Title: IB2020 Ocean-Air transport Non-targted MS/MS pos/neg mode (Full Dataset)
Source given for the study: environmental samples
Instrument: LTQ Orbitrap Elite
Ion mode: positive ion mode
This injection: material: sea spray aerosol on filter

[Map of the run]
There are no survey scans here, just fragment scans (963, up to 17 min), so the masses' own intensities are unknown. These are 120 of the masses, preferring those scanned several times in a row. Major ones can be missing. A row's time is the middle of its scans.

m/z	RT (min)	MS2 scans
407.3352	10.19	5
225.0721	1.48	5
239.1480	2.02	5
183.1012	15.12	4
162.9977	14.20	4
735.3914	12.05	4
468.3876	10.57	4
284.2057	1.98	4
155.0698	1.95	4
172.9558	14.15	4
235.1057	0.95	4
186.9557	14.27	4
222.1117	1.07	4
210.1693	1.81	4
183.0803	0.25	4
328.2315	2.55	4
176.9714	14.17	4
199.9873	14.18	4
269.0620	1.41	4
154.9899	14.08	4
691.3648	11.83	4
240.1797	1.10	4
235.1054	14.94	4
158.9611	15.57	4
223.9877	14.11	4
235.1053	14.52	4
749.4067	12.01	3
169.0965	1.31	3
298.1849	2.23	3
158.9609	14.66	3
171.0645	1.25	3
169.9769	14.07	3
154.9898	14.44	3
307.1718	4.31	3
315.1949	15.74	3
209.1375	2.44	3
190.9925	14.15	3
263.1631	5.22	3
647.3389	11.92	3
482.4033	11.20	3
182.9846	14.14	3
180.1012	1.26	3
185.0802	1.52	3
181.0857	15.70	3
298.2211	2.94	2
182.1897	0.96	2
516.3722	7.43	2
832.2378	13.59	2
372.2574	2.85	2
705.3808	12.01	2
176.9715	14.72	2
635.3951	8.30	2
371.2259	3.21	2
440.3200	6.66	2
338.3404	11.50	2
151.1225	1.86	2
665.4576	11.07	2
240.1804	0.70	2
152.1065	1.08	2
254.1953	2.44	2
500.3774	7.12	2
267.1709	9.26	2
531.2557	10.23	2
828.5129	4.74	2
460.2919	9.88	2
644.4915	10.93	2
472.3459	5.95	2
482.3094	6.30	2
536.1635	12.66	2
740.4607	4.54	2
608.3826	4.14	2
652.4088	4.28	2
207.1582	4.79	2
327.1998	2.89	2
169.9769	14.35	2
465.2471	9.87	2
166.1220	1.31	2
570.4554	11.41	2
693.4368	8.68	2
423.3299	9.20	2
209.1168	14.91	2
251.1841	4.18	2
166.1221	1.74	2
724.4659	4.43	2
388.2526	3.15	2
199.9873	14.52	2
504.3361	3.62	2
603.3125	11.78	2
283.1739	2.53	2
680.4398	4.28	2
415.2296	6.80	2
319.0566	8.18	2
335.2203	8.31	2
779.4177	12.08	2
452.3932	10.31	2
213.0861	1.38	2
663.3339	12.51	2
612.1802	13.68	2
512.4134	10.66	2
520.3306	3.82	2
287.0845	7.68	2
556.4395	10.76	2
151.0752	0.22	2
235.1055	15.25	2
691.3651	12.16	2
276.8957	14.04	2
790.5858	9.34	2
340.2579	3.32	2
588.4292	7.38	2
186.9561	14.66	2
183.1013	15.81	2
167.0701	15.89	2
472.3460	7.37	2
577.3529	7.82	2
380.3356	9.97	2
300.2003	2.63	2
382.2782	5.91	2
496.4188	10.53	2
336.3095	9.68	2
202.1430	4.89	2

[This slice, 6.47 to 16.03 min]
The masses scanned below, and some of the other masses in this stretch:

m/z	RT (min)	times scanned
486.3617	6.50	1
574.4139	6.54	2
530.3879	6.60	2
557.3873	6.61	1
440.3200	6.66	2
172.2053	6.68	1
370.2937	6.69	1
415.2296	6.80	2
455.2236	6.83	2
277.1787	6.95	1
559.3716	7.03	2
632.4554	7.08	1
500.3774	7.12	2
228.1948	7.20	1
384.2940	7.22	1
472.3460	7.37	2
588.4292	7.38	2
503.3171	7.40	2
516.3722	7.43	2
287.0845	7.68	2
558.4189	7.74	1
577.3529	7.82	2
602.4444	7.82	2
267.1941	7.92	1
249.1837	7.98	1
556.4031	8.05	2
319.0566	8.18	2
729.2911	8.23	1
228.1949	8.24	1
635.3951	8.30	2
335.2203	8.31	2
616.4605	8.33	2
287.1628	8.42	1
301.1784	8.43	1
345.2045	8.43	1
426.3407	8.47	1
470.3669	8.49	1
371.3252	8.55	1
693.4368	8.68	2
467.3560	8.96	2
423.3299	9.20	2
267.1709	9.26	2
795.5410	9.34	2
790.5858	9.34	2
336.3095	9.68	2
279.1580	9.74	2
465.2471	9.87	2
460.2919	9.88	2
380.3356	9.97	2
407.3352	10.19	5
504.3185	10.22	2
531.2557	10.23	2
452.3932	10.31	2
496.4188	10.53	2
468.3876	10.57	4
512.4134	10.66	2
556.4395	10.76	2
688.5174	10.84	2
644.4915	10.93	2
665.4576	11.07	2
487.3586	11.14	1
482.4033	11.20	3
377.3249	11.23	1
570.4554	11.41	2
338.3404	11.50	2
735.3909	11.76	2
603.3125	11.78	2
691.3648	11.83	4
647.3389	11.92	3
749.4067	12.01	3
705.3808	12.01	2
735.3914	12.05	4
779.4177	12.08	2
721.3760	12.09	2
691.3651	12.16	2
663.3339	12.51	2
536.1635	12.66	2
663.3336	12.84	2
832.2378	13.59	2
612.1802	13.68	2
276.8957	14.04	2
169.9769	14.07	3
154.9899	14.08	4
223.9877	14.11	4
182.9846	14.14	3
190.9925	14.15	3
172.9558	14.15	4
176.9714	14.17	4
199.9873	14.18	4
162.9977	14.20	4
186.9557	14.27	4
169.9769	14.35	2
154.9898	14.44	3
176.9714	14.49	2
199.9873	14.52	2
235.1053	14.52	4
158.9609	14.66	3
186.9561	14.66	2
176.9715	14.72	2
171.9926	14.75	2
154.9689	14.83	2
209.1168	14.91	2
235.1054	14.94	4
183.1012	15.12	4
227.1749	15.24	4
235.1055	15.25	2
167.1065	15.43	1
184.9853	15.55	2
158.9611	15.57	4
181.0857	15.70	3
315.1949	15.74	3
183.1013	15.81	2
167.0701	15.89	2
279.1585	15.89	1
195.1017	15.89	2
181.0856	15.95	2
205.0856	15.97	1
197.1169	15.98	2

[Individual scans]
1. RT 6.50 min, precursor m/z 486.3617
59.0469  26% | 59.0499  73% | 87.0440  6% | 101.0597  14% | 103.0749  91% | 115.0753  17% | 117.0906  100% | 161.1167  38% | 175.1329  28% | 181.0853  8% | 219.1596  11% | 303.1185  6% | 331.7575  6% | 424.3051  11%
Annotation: Ion C23H52NO9+, likely [M+NH4]+ of C23H48O9; structure open. Estimated probability 0.98. Likely class: Organooxygen compounds.
Peaks: 181.0853 C10H13O3+ | 175.1329 C9H19O3+ | 161.1167 C8H17O3+ | 117.0906 C6H13O2+ | 115.0753 C6H11O2+ | 103.0749 C5H11O2+ | 101.0597 C5H9O2+ | 87.0440 C4H7O2+

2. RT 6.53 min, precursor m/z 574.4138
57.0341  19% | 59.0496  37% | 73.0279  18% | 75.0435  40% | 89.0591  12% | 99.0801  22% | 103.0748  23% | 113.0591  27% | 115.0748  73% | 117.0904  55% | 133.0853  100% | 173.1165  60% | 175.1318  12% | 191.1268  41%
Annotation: Ion C27H60NO11+, likely [M+NH4]+ of C27H56O11; structure open. Estimated probability 0.94.
Peaks: 191.1268 C9H19O4+ | 175.1318 C9H19O3+ | 173.1165 C9H17O3+ | 133.0853 C6H13O3+ | 117.0904 C6H13O2+ | 115.0748 C6H11O2+ | 113.0591 C6H9O2+ | 103.0748 C5H11O2+ | 99.0801 C6H11O+ | 89.0591 C4H9O2+ | 75.0435 C3H7O2+ | 73.0279 C3H5O2+ | 59.0496 C3H7O+ | 57.0341 C3H5O+

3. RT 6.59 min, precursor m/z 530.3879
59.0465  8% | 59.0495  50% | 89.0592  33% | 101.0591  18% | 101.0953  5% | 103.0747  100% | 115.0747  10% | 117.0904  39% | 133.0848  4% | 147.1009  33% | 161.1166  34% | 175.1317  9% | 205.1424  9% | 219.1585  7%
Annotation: Ion C25H56NO10+, likely [M+NH4]+ of C25H52O10; structure open. Estimated probability 0.96. Likely class: Organooxygen compounds.
Peaks: 219.1585 C11H23O4+ | 205.1424 C10H21O4+ | 175.1317 C9H19O3+ | 161.1166 C8H17O3+ | 147.1009 C7H15O3+ | 133.0848 C6H13O3+ | 117.0904 C6H13O2+ | 115.0747 C6H11O2+ | 103.0747 C5H11O2+ | 101.0953 C6H13O+ | 101.0591 C5H9O2+ | 89.0592 C4H9O2+ | 59.0495 C3H7O+
Possible structures for C25H52O10 [M+NH4]+ (probability): CC(CO)OCC(C)OCC(C)OCC(C)OCC(C)OCC(C)OCC(C)OCCOCCO (in silico) 0.13 | something else 0.87

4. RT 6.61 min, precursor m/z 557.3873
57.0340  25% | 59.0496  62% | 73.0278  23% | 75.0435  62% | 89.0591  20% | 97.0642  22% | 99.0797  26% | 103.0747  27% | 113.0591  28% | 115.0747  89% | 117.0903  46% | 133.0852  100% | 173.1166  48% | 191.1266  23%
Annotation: Appears at about the same time as scan 2, and together they fit one molecule, C27H56O11, as [M+NH4]+ there and [M+H]+ here. That would make the ion C27H57O11+.
Peaks: 191.1266 C9H19O4+ | 173.1166 C9H17O3+ | 133.0852 C6H13O3+ | 117.0903 C6H13O2+ | 115.0747 C6H11O2+ | 113.0591 C6H9O2+ | 103.0747 C5H11O2+ | 99.0797 C6H11O+ | 97.0642 C6H9O+ | 89.0591 C4H9O2+ | 75.0435 C3H7O2+ | 73.0278 C3H5O2+ | 59.0496 C3H7O+ | 57.0340 C3H5O+

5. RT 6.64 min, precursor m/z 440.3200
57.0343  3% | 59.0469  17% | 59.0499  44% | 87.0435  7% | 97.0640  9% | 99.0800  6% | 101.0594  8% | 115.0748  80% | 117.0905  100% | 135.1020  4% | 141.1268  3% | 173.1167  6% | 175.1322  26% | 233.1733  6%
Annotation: Ion C21H46NO8+, likely [M+NH4]+ of C21H42O8; structure open. Estimated probability 0.95. Likely class: Organooxygen compounds.
Peaks: 233.1733 C12H25O4+ | 175.1322 C9H19O3+ | 173.1167 C9H17O3+ | 117.0905 C6H13O2+ | 115.0748 C6H11O2+ | 101.0594 C5H9O2+ | 99.0800 C6H11O+ | 97.0640 C6H9O+ | 87.0435 C4H7O2+
Possible structures for C21H42O8 [M+NH4]+ (probability): CC(O)COC(C)COC(C)COC(C)COC(C)COC(C)COCC1CO1 (in silico) 0.11 | CC(CO)OCC(C)OCC(C)OCC(C)OCC(C)OCC(C)OCC1CO1 (in silico) 0.04 | something else 0.85

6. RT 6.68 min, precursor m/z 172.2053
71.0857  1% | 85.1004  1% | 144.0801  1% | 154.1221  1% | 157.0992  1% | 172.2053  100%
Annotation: The ion is C11H26N+.

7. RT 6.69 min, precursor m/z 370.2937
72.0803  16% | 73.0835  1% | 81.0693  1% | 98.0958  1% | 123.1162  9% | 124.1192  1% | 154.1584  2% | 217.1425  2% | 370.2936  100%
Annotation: Level 3: C21H39NO4 | [M+H]+ | Methyl 1,2,2,6,6-pentamethyl-4-piperidinyl sebacate or isomer | C(CCCCCCC(=O)OC1CC(C)(C)N(C)C(C)(C)C1)CC(=O)OC.
Peaks: 370.2936 precursor | 154.1584 C10H20N+ | 123.1162 C9H15+ | 98.0958 C6H12N+ | 81.0693 C6H9+ | 72.0803 C4H10N+

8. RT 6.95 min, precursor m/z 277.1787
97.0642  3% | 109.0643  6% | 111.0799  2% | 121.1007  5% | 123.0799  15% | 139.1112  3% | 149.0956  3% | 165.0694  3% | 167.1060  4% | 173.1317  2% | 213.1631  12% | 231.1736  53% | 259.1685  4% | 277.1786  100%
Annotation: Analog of Steviol (C=C1CC23CCC4C(C)(C(=O)O)CCCC4(C)C2CCC1(O)C3); mass difference -42.0470, -C3H6. Likely C17H24O3, observed as [M+H]+. The link is tentative.
Peaks: 277.1786 precursor | 259.1685 C17H23O2+ | 231.1736 C16H23O+ | 213.1631 C16H21+ | 173.1317 C13H17+ | 149.0956 C10H13O+ | 139.1112 C9H15O+ | 123.0799 C8H11O+ | 121.1007 C9H13+ | 111.0799 C7H11O+ | 97.0642 C6H9O+

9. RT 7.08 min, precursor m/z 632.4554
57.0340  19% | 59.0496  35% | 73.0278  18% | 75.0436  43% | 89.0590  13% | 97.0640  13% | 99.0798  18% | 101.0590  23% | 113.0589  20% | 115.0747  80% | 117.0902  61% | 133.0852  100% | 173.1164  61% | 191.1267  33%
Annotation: Ion C30H66NO12+, likely [M+NH4]+ of C30H62O12; structure open. Estimated probability 0.93.
Peaks: 191.1267 C9H19O4+ | 173.1164 C9H17O3+ | 133.0852 C6H13O3+ | 117.0902 C6H13O2+ | 115.0747 C6H11O2+ | 113.0589 C6H9O2+ | 101.0590 C5H9O2+ | 99.0798 C6H11O+ | 97.0640 C6H9O+ | 89.0590 C4H9O2+ | 75.0436 C3H7O2+ | 73.0278 C3H5O2+ | 59.0496 C3H7O+ | 57.0340 C3H5O+

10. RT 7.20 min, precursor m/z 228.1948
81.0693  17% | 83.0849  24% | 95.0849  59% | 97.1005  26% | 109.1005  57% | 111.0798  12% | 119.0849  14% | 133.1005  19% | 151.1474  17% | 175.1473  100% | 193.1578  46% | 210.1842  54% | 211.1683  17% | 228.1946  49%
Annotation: The ion is C13H26NO2+. Estimated probability 1.00. Likely class: Fatty Acyls.
Peaks: 228.1946 precursor | 211.1683 C13H23O2+ | 210.1842 C13H24NO+ | 193.1578 C13H21O+ | 175.1473 C13H19+ | 151.1474 C11H19+ | 133.1005 C10H13+ | 119.0849 C9H11+ | 111.0798 C7H11O+ | 109.1005 C8H13+ | 97.1005 C7H13+ | 95.0849 C7H11+ | 83.0849 C6H11+ | 81.0693 C6H9+

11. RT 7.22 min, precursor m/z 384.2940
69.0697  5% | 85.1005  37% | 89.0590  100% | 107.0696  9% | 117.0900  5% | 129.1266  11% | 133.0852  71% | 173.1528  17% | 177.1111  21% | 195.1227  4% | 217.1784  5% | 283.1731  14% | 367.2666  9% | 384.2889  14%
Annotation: Ion C18H42NO7+, likely [M+NH4]+ of C18H38O7; structure open. Estimated probability 0.97. Likely class: Organooxygen compounds.
Peaks: 367.2666 C18H39O7+ | 283.1731 C12H27O7+ | 195.1227 C8H19O5+ | 177.1111 C8H17O4+ | 173.1528 C10H21O2+ | 133.0852 C6H13O3+ | 129.1266 C8H17O+ | 117.0900 C6H13O2+ | 107.0696 C4H11O3+ | 89.0590 C4H9O2+ | 85.1005 C6H13+ | 69.0697 C5H9+
Possible structures for C18H38O7 [M+NH4]+ (probability): CCCCCCOCCOCCOCCOCCOCCOCCO 0.16 | CCC(C)CCOCCOCCOCCOCCOCCOCCO 0.10 | CC(C)CCCOCCOCCOCCOCCOCCOCCO (in silico) 0.04 | something else 0.70

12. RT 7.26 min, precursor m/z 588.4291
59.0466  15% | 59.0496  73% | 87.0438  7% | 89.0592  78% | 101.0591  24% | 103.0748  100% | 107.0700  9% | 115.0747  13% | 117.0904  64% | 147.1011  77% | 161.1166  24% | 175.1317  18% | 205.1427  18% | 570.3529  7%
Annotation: Ion C28H62NO11+, likely [M+NH4]+ of C28H58O11; structure open. Estimated probability 0.96. Likely class: Organooxygen compounds.
Peaks: 205.1427 C10H21O4+ | 175.1317 C9H19O3+ | 161.1166 C8H17O3+ | 147.1011 C7H15O3+ | 117.0904 C6H13O2+ | 115.0747 C6H11O2+ | 107.0700 C4H11O3+ | 103.0748 C5H11O2+ | 101.0591 C5H9O2+ | 89.0592 C4H9O2+ | 87.0438 C4H7O2+ | 59.0496 C3H7O+
Possible structures for C28H58O11 [M+NH4]+ (probability): CC(CO)OCC(C)OCC(C)OCC(C)OCC(C)OCC(C)OCC(C)OCC(C)OCCOCCO (in silico) 0.15 | CC(O)COC(C)COC(C)COC(C)COC(C)COC(C)COC(C)COC(C)COCCOCCO (in silico) 0.04 | COCC(O)COC(C)COC(C)COC(C)COC(C)COC(C)COC(C)COC(C)COC(C)CO 0.04 | something else 0.77

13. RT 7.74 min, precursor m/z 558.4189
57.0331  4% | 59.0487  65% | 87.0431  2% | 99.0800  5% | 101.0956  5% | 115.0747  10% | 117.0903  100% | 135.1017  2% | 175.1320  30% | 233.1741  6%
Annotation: Best structure, with high confidence: PPG (9), CC(O)COC(C)COC(C)COC(C)COC(C)COC(C)COC(C)COC(C)COC(C)CO (C27H56O10, [M+NH4]+). Estimated probability 0.95. Likely class: Organooxygen compounds.
Peaks: 233.1741 C12H25O4+ | 175.1320 C9H19O3+ | 117.0903 C6H13O2+ | 115.0747 C6H11O2+ | 101.0956 C6H13O+ | 99.0800 C6H11O+ | 59.0487 C3H7O+ | 57.0331 C3H5O+
Possible structures for C27H56O10 [M+NH4]+ (probability): PPG (9), CC(O)COC(C)COC(C)COC(C)COC(C)COC(C)COC(C)COC(C)COC(C)CO 0.95 | something else 0.05

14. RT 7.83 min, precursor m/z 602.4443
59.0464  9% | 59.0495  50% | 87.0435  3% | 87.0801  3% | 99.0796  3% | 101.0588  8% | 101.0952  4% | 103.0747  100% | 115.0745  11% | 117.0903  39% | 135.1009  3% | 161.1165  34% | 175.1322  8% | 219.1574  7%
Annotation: Ion C29H64NO11+, likely [M+NH4]+ of C29H60O11; structure open. Estimated probability 0.98. Likely class: Organooxygen compounds.
Peaks: 219.1574 C11H23O4+ | 175.1322 C9H19O3+ | 161.1165 C8H17O3+ | 117.0903 C6H13O2+ | 115.0745 C6H11O2+ | 103.0747 C5H11O2+ | 101.0588 C5H9O2+ | 59.0495 C3H7O+

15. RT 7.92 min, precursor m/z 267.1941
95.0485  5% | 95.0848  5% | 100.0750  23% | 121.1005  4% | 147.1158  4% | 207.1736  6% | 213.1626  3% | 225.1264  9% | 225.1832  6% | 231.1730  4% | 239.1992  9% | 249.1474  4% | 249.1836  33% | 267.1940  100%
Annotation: The ion is C16H27O3+. Estimated probability 1.00.
Peaks: 267.1940 precursor | 249.1836 C16H25O2+ | 239.1992 C15H27O2+ | 231.1730 C16H23O+ | 225.1832 C14H25O2+ | 213.1626 C16H21+ | 207.1736 C14H23O+ | 147.1158 C11H15+ | 121.1005 C9H13+ | 95.0848 C7H11+ | 95.0485 C6H7O+

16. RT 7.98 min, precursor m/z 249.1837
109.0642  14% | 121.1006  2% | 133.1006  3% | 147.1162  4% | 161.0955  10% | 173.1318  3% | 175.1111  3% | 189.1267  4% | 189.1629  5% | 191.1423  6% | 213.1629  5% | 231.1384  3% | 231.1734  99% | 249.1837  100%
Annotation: The ion is C16H25O2+. Estimated probability 1.00.
Peaks: 249.1837 precursor | 231.1734 C16H23O+ | 213.1629 C16H21+ | 191.1423 C13H19O+ | 189.1629 C14H21+ | 189.1267 C13H17O+ | 161.0955 C11H13O+ | 109.0642 C7H9O+

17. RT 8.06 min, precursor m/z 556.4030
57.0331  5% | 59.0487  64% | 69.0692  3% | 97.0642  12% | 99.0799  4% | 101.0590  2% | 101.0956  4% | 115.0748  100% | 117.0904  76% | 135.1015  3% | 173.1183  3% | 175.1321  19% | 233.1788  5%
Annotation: Ion C27H58NO10+, likely [M+NH4]+ of C27H54O10; structure open. Estimated probability 0.95. Likely class: Organooxygen compounds.
Peaks: 175.1321 C9H19O3+ | 117.0904 C6H13O2+ | 115.0748 C6H11O2+ | 101.0956 C6H13O+ | 99.0799 C6H11O+ | 97.0642 C6H9O+ | 59.0487 C3H7O+ | 57.0331 C3H5O+
Possible structures for C27H54O10 [M+NH4]+ (probability): CC(O)COC(C)COC(C)COC(C)COC(C)COC(C)COC(C)COC(C)COCC1CO1 (in silico) 0.11 | CC(CO)OCC(C)OCC(C)OCC(C)OCC(C)OCC(C)OCC(C)OCC(C)OCC1CO1 (in silico) 0.03 | something else 0.86

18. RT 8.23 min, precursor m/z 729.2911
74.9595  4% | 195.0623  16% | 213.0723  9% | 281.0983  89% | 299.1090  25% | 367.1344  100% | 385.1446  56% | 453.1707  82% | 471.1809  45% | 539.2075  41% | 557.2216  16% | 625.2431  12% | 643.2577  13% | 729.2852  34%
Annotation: Ion C32H50NaO17+, likely [M+Na]+ of C32H50O17; structure open. Estimated probability 0.97. Likely class: Carboxylic acids and derivatives.
Peaks: 729.2852 precursor | 643.2577 C30H43O15+ | 625.2431 C28H42NaO14+ | 557.2216 C26H37O13+ | 539.2075 C24H36NaO12+ | 471.1809 C20H32NaO11+ | 453.1707 C20H30NaO10+ | 385.1446 C16H26NaO9+ | 367.1344 C16H24NaO8+ | 299.1090 C12H20NaO7+ | 281.0983 C12H18NaO6+ | 213.0723 C8H14NaO5+ | 195.0623 C8H12NaO4+
Possible structures for C32H50O17 [M+Na]+ (probability): CC(O)CC(=O)OC(C)CC(=O)OC(C)CC(=O)OC(C)CC(=O)OC(C)CC(=O)OC(C)CC(=O)OC(C)CC(=O)OC(C)CC(=O)O (in silico) 0.23 | something else 0.77

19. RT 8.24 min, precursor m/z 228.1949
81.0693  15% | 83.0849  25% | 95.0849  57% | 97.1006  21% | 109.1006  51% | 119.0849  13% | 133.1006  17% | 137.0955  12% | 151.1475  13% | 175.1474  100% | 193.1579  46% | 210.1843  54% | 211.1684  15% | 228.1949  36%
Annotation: The ion is C13H26NO2+. Estimated probability 1.00. Likely class: Fatty Acyls.
Peaks: 228.1949 precursor | 211.1684 C13H23O2+ | 210.1843 C13H24NO+ | 193.1579 C13H21O+ | 175.1474 C13H19+ | 151.1475 C11H19+ | 133.1006 C10H13+ | 119.0849 C9H11+ | 109.1006 C8H13+ | 97.1006 C7H13+ | 95.0849 C7H11+ | 83.0849 C6H11+ | 81.0693 C6H9+

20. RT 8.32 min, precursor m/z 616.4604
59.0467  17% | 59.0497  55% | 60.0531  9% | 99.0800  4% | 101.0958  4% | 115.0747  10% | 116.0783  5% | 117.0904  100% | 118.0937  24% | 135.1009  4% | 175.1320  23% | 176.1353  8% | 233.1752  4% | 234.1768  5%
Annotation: The ion is C30H66NO11+. This ion alone may not settle the call. Estimated probability 0.95.
Peaks: 175.1320 C9H19O3+ | 135.1009 C6H15O3+ | 117.0904 C6H13O2+ | 115.0747 C6H11O2+ | 59.0497 C3H7O+

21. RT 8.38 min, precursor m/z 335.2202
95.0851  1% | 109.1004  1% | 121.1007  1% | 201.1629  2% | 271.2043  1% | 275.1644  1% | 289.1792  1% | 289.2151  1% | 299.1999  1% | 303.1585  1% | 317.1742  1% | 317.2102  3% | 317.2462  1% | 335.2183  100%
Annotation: The ion is C20H31O4+. Estimated probability 0.99.
Peaks: 335.2183 precursor | 317.2102 C20H29O3+ | 299.1999 C20H27O2+ | 289.2151 C19H29O2+ | 289.1792 C18H25O3+ | 271.2043 C19H27O+ | 201.1629 C15H21+ | 121.1007 C9H13+ | 109.1004 C8H13+ | 95.0851 C7H11+

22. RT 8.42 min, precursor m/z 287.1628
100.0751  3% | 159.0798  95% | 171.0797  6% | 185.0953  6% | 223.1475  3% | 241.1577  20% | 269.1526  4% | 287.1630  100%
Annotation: The ion is C18H23O3+. Estimated probability 1.00.
Peaks: 287.1630 precursor | 269.1526 C18H21O2+ | 241.1577 C17H21O+ | 185.0953 C13H13O+ | 171.0797 C12H11O+ | 159.0798 C11H11O+

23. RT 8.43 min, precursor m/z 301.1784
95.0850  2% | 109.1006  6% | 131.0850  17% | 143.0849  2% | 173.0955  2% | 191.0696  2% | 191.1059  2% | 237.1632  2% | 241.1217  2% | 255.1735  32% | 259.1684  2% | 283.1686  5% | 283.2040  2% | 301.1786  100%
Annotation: The ion is C19H25O3+. Estimated probability 1.00.
Peaks: 301.1786 precursor | 283.1686 C19H23O2+ | 259.1684 C17H23O2+ | 255.1735 C18H23O+ | 241.1217 C16H17O2+ | 237.1632 C18H21+ | 191.1059 C12H15O2+ | 191.0696 C11H11O3+ | 173.0955 C12H13O+ | 143.0849 C11H11+ | 131.0850 C10H11+ | 109.1006 C8H13+ | 95.0850 C7H11+

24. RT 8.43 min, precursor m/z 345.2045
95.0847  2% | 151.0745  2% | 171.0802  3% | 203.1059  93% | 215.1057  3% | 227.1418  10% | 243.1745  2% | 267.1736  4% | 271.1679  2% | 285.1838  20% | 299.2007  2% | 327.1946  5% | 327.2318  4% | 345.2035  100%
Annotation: Ion C21H29O4+, likely [M+H]+ of C21H28O4; structure open. Estimated probability 0.94. Likely class: Prenol lipids.
Peaks: 345.2035 precursor | 327.1946 C21H27O3+ | 285.1838 C19H25O2+ | 267.1736 C19H23O+ | 227.1418 C16H19O+ | 203.1059 C13H15O2+
Possible structures for C21H28O4 [M+H]+ (probability): COC(=O)C1(C)CCCC2(C)c3cc(OC)c(C(C)=O)cc3CCC12 0.24 | Methyl 15-hydroxy-7-oxodehydroabietate, COC(=O)C1(C)CCCC2(C)c3ccc(C(C)(C)O)cc3C(=O)CC12 0.12 | COC(=O)C1(C)CCCC2(C)c3cc(O)c(C(C)C)cc3C(=O)CC12 0.04 | something else 0.60

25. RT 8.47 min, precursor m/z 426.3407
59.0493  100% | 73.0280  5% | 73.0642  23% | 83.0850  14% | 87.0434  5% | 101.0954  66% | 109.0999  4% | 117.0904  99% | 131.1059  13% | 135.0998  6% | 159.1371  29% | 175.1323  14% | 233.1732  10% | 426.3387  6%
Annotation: Ion C21H48NO7+, likely [M+NH4]+ of C21H44O7; structure open. Estimated probability 0.96. Likely class: Organooxygen compounds.
Peaks: 426.3387 precursor | 233.1732 C12H25O4+ | 175.1323 C9H19O3+ | 159.1371 C9H19O2+ | 131.1059 C7H15O2+ | 117.0904 C6H13O2+ | 109.0999 C8H13+ | 101.0954 C6H13O+ | 87.0434 C4H7O2+ | 83.0850 C6H11+ | 73.0642 C4H9O+ | 73.0280 C3H5O2+ | 59.0493 C3H7O+
Possible structures for C21H44O7 [M+NH4]+ (probability): CC(O)COC(C)COC(C)COC(C)COC(C)COC(C)COC(C)C (in silico) 0.10 | CC(C)OC(C)COC(C)COC(C)COC(C)COC(C)COC(C)CO 0.05 | something else 0.85

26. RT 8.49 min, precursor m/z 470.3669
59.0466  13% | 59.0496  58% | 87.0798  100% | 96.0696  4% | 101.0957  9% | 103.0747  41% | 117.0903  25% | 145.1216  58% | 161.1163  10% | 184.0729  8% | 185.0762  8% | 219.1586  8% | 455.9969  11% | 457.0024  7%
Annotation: Ion C23H52NO8+, likely [M+NH4]+ of C23H48O8; structure open. Estimated probability 0.94. Likely class: Organooxygen compounds.
Peaks: 219.1586 C11H23O4+ | 161.1163 C8H17O3+ | 145.1216 C8H17O2+ | 117.0903 C6H13O2+ | 103.0747 C5H11O2+ | 101.0957 C6H13O+ | 87.0798 C5H11O+ | 59.0496 C3H7O+
Possible structures for C23H48O8 [M+NH4]+ (probability): CCOCC(C)OCC(C)OCC(C)OCC(C)OCC(C)OCC(C)OCC(C)O 0.34 | CCOC(C)COC(C)COC(C)COC(C)COC(C)COC(C)COC(C)CO 0.09 | CC(C)OCC(C)OCC(C)OCC(C)OCC(C)OCC(C)OCC(C)OCCO (in silico) 0.04 | something else 0.53

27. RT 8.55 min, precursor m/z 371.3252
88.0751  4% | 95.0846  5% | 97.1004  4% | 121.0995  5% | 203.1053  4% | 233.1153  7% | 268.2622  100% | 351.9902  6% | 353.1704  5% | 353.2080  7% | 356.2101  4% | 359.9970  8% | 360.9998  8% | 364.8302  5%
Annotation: The ion is C21H43N2O3+. Estimated probability 1.00.
Peaks: 268.2622 C17H34NO+ | 97.1004 C7H13+ | 95.0846 C7H11+ | 88.0751 C4H10NO+

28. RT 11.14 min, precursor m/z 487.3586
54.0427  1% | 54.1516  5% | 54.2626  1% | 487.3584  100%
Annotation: The ion is C25H52NaO7+. This ion alone may not settle the call.

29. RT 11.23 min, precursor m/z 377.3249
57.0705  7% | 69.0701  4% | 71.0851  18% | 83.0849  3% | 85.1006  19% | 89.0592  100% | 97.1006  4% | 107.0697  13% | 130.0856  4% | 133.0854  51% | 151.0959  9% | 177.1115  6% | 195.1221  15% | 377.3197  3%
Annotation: [M+H]+ of C21H44O5; a weak lead is 2-[2-[2-(2-tridecoxyethoxy)ethoxy]ethoxy]ethanol, CCCCCCCCCCCCCOCCOCCOCCOCCO or something close to it. Estimated probability 0.57.
Peaks: 195.1221 C8H19O5+ | 151.0959 C6H15O4+ | 107.0697 C4H11O3+ | 85.1006 C6H13+ | 71.0851 C5H11+ | 57.0705 C4H9+

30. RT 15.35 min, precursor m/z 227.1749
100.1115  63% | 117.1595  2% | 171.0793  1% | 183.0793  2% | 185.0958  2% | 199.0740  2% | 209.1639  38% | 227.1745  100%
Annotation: Tentatively 1,8-diazacyclotetradecane-2,7-dione, O=C1CCCCC(=O)NCCCCCCN1 (C12H22N2O2, [M+H]+). Estimated probability 0.63.
Peaks: 227.1745 precursor | 209.1639 C12H21N2O+ | 100.1115 C6H14N+
Possible structures for C12H22N2O2 [M+H]+ (probability): 1,8-diazacyclotetradecane-2,7-dione, O=C1CCCCC(=O)NCCCCCCN1 0.63 | something else 0.37

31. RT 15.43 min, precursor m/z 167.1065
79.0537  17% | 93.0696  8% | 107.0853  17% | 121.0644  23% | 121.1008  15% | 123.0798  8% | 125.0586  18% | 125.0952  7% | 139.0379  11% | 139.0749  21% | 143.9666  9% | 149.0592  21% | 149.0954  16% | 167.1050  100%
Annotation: Ion C10H15O2+, likely [M+H]+ of C10H14O2; structure open. Estimated probability 0.81.
Peaks: 167.1050 precursor | 149.0954 C10H13O+ | 139.0749 C8H11O2+ | 125.0952 C8H13O+ | 125.0586 C7H9O2+ | 123.0798 C8H11O+ | 121.1008 C9H13+ | 121.0644 C8H9O+ | 107.0853 C8H11+ | 93.0696 C7H9+ | 79.0537 C6H7+

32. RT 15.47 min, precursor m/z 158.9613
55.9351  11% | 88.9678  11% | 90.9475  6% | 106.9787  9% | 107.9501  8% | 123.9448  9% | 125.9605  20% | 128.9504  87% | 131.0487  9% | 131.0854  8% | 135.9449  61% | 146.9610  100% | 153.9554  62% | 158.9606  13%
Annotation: Likely inorganic or metal-containing ion. Estimated probability 0.80.

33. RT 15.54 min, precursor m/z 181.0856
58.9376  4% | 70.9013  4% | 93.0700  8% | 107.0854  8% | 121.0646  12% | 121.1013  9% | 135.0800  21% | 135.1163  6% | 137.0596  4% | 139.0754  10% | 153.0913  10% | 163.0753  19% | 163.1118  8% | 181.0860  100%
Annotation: Ion C10H13O3+, likely [M+H]+ of C10H12O3; structure open. Estimated probability 0.81.
Peaks: 181.0860 precursor | 163.0753 C10H11O2+ | 139.0754 C8H11O2+ | 137.0596 C8H9O2+ | 135.0800 C9H11O+ | 121.0646 C8H9O+ | 107.0854 C8H11+ | 93.0700 C7H9+

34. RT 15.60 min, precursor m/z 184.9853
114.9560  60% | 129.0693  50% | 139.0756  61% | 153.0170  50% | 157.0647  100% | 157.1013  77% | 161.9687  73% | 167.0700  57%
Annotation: Likely inorganic or metal-containing ion. A better scan would help confirm this. Estimated probability 0.78.

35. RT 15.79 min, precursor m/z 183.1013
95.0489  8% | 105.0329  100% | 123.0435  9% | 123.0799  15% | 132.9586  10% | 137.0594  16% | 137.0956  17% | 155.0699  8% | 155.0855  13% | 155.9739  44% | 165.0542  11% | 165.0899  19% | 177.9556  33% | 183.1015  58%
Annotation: Ion C10H15O3+, likely [M+H]+ of C10H14O3; structure open. Estimated probability 0.79.
Peaks: 183.1015 precursor | 165.0899 C10H13O2+ | 155.0699 C8H11O3+ | 137.0956 C9H13O+ | 137.0594 C8H9O2+ | 123.0799 C8H11O+ | 123.0435 C7H7O2+ | 105.0329 C7H5O+ | 95.0489 C6H7O+

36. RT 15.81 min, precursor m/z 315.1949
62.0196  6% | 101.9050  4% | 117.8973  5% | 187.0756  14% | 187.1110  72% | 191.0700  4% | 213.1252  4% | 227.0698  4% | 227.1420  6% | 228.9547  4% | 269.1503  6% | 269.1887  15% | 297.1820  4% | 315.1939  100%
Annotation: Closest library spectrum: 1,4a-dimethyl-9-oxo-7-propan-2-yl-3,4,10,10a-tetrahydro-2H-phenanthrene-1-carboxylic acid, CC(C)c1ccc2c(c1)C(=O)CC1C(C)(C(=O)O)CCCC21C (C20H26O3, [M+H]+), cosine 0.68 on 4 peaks; too weak to name it. Tentative formulas, best first: C20H27O3+ 0.40. Mass differences fit CH2O2 to 269.1887.

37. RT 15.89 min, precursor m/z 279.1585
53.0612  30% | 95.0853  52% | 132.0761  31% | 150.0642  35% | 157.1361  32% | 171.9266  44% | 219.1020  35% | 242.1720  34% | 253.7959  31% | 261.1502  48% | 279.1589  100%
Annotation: The ion is C16H23O4+. A better scan would help confirm this.

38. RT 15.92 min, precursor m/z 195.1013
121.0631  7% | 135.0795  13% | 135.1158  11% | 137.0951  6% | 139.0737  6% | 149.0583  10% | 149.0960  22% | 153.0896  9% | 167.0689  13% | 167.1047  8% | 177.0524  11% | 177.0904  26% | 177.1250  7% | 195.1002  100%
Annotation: Ion C11H15O3+, likely [M+H]+ of C11H14O3; structure open. Estimated probability 0.79.
Peaks: 195.1002 precursor | 177.0904 C11H13O2+ | 167.0689 C9H11O3+ | 153.0896 C9H13O2+ | 149.0960 C10H13O+ | 149.0583 C9H9O2+ | 139.0737 C8H11O2+ | 137.0951 C9H13O+ | 135.0795 C9H11O+

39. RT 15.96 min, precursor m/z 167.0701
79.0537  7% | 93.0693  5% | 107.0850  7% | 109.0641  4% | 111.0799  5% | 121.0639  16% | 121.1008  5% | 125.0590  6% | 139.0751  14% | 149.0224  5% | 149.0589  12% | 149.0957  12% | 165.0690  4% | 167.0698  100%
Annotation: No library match. No formula scored well. Mass differences fit H2O to 149.0589, CO to 139.0751, C2H2O to 125.0590, CH2O2 to 121.0639. Fragments with one fitting formula: 139.0751 C8H11O2+, 125.0590 C7H9O2+, 121.0639 C8H9O+, 111.0799 C7H11O+, 109.0641 C7H9O+, 107.0850 C8H11+, 93.0693 C7H9+, 79.0537 C6H7+.

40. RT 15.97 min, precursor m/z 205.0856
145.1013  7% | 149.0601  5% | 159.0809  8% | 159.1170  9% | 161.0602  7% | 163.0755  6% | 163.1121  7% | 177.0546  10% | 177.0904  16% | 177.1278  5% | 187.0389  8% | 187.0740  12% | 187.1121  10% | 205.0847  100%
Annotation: The ion is C12H13O3+. A better scan would help confirm this.

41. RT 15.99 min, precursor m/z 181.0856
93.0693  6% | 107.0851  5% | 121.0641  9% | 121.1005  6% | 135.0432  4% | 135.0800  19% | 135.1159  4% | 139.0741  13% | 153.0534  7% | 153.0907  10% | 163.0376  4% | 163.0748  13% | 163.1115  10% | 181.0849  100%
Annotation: Ion C10H13O3+, likely [M+H]+ of C10H12O3; structure open. Estimated probability 0.83.
Peaks: 181.0849 precursor | 163.0748 C10H11O2+ | 153.0907 C9H13O2+ | 153.0534 C8H9O3+ | 139.0741 C8H11O2+ | 135.0800 C9H11O+ | 135.0432 C8H7O2+ | 121.0641 C8H9O+ | 107.0851 C8H11+ | 93.0693 C7H9+

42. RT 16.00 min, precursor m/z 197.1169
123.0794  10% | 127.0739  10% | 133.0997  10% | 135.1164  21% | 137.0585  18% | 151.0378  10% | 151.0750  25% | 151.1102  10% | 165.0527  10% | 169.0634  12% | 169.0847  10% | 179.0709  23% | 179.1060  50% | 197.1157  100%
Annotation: [M+H]+ of C11H16O3; a weak lead is Loliolide, CC1(C)CC(O)CC2(C)OC(=O)C=C12 or something close to it. Estimated probability 0.51.
Peaks: 197.1157 precursor | 179.1060 C11H15O2+ | 169.0847 C9H13O3+ | 151.1102 C10H15O+ | 151.0750 C9H11O2+ | 137.0585 C8H9O2+ | 135.1164 C10H15+ | 133.0997 C10H13+ | 127.0739 C7H11O2+ | 123.0794 C8H11O+
Possible structures for C11H16O3 [M+H]+ (probability): Loliolide, CC1(C)CC(O)CC2(C)OC(=O)C=C12 0.24 | something else 0.76

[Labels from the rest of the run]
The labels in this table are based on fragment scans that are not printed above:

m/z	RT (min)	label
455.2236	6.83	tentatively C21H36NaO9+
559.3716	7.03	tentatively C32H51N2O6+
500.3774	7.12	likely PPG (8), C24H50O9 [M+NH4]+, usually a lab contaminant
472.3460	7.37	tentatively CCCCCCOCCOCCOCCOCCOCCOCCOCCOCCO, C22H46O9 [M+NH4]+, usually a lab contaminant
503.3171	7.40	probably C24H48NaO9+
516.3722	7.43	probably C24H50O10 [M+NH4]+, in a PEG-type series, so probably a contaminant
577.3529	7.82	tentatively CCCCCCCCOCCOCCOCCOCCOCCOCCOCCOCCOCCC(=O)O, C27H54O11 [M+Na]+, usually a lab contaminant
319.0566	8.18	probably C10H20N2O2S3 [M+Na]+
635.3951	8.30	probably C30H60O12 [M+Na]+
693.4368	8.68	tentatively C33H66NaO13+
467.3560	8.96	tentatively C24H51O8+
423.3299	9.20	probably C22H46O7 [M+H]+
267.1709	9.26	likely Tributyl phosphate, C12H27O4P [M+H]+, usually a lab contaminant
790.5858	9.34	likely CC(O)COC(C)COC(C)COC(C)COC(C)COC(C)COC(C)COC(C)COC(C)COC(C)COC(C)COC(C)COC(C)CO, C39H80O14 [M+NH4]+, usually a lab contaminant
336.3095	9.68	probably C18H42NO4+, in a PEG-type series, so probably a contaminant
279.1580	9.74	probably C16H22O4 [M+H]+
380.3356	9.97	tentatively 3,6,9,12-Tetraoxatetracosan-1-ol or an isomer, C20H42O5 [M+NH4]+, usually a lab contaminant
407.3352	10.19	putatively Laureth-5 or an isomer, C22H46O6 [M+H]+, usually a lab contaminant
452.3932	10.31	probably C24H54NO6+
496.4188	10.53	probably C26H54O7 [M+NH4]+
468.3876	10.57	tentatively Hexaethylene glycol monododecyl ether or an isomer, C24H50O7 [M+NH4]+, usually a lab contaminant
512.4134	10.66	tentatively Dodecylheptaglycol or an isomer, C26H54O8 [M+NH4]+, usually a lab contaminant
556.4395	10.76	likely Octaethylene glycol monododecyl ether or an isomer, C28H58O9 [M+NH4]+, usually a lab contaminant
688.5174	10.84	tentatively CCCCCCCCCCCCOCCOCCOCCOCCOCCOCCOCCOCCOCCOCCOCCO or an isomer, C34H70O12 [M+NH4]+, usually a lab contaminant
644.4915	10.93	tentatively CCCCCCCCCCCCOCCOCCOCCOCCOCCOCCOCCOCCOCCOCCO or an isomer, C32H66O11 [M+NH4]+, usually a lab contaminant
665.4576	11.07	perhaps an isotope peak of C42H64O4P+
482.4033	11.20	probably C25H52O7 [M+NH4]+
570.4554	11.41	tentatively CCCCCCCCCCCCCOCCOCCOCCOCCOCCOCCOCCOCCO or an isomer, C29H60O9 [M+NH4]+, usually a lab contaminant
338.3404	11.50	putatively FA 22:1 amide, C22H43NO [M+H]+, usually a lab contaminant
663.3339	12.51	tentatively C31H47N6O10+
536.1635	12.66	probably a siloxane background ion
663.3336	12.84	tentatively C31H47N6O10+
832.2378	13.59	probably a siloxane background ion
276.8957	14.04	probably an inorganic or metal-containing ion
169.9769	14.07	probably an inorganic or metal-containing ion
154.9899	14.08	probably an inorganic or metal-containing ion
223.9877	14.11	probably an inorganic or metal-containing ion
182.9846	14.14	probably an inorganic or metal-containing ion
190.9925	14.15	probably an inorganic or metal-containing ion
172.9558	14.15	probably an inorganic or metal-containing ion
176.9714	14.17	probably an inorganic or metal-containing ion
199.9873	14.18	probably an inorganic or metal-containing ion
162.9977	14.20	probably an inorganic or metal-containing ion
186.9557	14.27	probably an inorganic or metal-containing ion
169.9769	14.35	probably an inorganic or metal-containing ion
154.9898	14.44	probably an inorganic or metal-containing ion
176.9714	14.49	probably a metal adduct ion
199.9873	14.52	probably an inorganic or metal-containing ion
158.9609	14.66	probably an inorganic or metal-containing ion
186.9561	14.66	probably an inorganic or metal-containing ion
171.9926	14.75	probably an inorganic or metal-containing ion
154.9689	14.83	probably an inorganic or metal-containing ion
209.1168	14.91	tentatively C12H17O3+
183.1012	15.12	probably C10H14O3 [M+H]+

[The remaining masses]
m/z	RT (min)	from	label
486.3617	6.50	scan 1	probably C23H48O9 [M+NH4]+
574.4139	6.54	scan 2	probably C27H56O11 [M+NH4]+
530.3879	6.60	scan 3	probably C25H52O10 [M+NH4]+
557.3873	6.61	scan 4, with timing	probably [M+H]+ of the molecule that gives 574.4139 (C27H56O11)
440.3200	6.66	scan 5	probably C21H42O8 [M+NH4]+
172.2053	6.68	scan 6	probably C11H26N+
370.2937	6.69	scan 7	tentatively Methyl 1,2,2,6,6-pentamethyl-4-piperidinyl sebacate or an isomer, C21H39NO4 [M+H]+, usually a lab contaminant
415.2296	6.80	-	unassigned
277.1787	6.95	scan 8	probably C17H24O3 [M+H]+
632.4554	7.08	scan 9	probably C30H62O12 [M+NH4]+
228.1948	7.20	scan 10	C13H26NO2+
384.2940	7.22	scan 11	probably C18H38O7 [M+NH4]+, in a PEG-type series, so probably a contaminant
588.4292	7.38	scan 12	probably C28H58O11 [M+NH4]+
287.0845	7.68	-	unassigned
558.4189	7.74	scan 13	PPG (9), C27H56O10 [M+NH4]+, usually a lab contaminant
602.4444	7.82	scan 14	probably C29H60O11 [M+NH4]+
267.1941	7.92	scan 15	C16H27O3+
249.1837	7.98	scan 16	C16H25O2+
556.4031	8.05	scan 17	probably C27H54O10 [M+NH4]+
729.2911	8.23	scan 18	probably C32H50O17 [M+Na]+
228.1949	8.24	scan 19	C13H26NO2+
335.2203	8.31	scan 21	C20H31O4+
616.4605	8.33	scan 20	probably C30H66NO11+
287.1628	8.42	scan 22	C18H23O3+
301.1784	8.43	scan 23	C19H25O3+
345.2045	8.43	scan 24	probably C21H28O4 [M+H]+
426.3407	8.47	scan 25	probably C21H44O7 [M+NH4]+
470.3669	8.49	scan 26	probably C23H48O8 [M+NH4]+
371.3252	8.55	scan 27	C21H43N2O3+
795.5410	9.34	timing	probably [M+Na]+ of the molecule that gives 790.5858 (C39H80O14), usually a lab contaminant
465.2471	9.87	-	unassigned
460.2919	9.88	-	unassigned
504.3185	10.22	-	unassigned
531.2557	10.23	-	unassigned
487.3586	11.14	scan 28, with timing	probably [M+Na]+ of the molecule that gives 482.4033 (C25H52O7)
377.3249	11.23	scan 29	tentatively 2-[2-[2-(2-tridecoxyethoxy)ethoxy]ethoxy]ethanol or an isomer, C21H44O5 [M+H]+, usually a lab contaminant
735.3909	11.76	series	probably an ethoxylated polymer, in a series with steps of C2H4O
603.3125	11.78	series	probably an ethoxylated polymer, in a series with steps of C2H4O
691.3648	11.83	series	probably an ethoxylated polymer, in a series with steps of C2H4O
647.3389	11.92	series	probably an ethoxylated polymer, in a series with steps of C2H4O
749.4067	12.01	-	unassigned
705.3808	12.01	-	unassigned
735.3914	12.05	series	probably an ethoxylated polymer, in a series with steps of C2H4O
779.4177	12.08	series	probably an ethoxylated polymer, in a series with steps of C2H4O
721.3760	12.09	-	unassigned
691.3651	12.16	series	probably an ethoxylated polymer, in a series with steps of C2H4O
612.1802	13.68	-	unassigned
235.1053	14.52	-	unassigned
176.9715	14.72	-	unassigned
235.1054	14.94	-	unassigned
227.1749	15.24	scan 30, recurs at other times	tentatively 1,8-diazacyclotetradecane-2,7-dione, C12H22N2O2 [M+H]+, usually a lab contaminant (perhaps background, or a peak's tail)
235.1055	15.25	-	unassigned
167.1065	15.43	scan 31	probably C10H14O2 [M+H]+
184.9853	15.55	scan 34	probably an inorganic or metal-containing ion
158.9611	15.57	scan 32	probably an inorganic or metal-containing ion
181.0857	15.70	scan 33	probably C10H12O3 [M+H]+
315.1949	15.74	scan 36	unassigned
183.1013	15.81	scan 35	probably C10H14O3 [M+H]+
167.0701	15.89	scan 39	unassigned
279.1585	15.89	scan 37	probably C16H23O4+
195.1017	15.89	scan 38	probably C11H14O3 [M+H]+
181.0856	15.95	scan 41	probably C10H12O3 [M+H]+
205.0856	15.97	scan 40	probably C12H13O3+
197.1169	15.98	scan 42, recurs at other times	tentatively Loliolide or an isomer, C11H16O3 [M+H]+ (perhaps background, or a peak's tail)

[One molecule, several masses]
- At 6.54 min, 2 masses probably come from one molecule, C27H56O11: 574.4139 [M+NH4]+ and 557.3873 [M+H]+.
- At 9.34 min, 2 masses probably come from one molecule, likely CC(O)COC(C)COC(C)COC(C)COC(C)COC(C)COC(C)COC(C)COC(C)COC(C)COC(C)COC(C)COC(C)CO (C39H80O14), usually a lab contaminant: 790.5858 [M+NH4]+ and 795.5410 [M+Na]+.
- At 11.20 min, 2 masses probably come from one molecule, C25H52O7: 482.4033 [M+NH4]+ and 487.3586 [M+Na]+.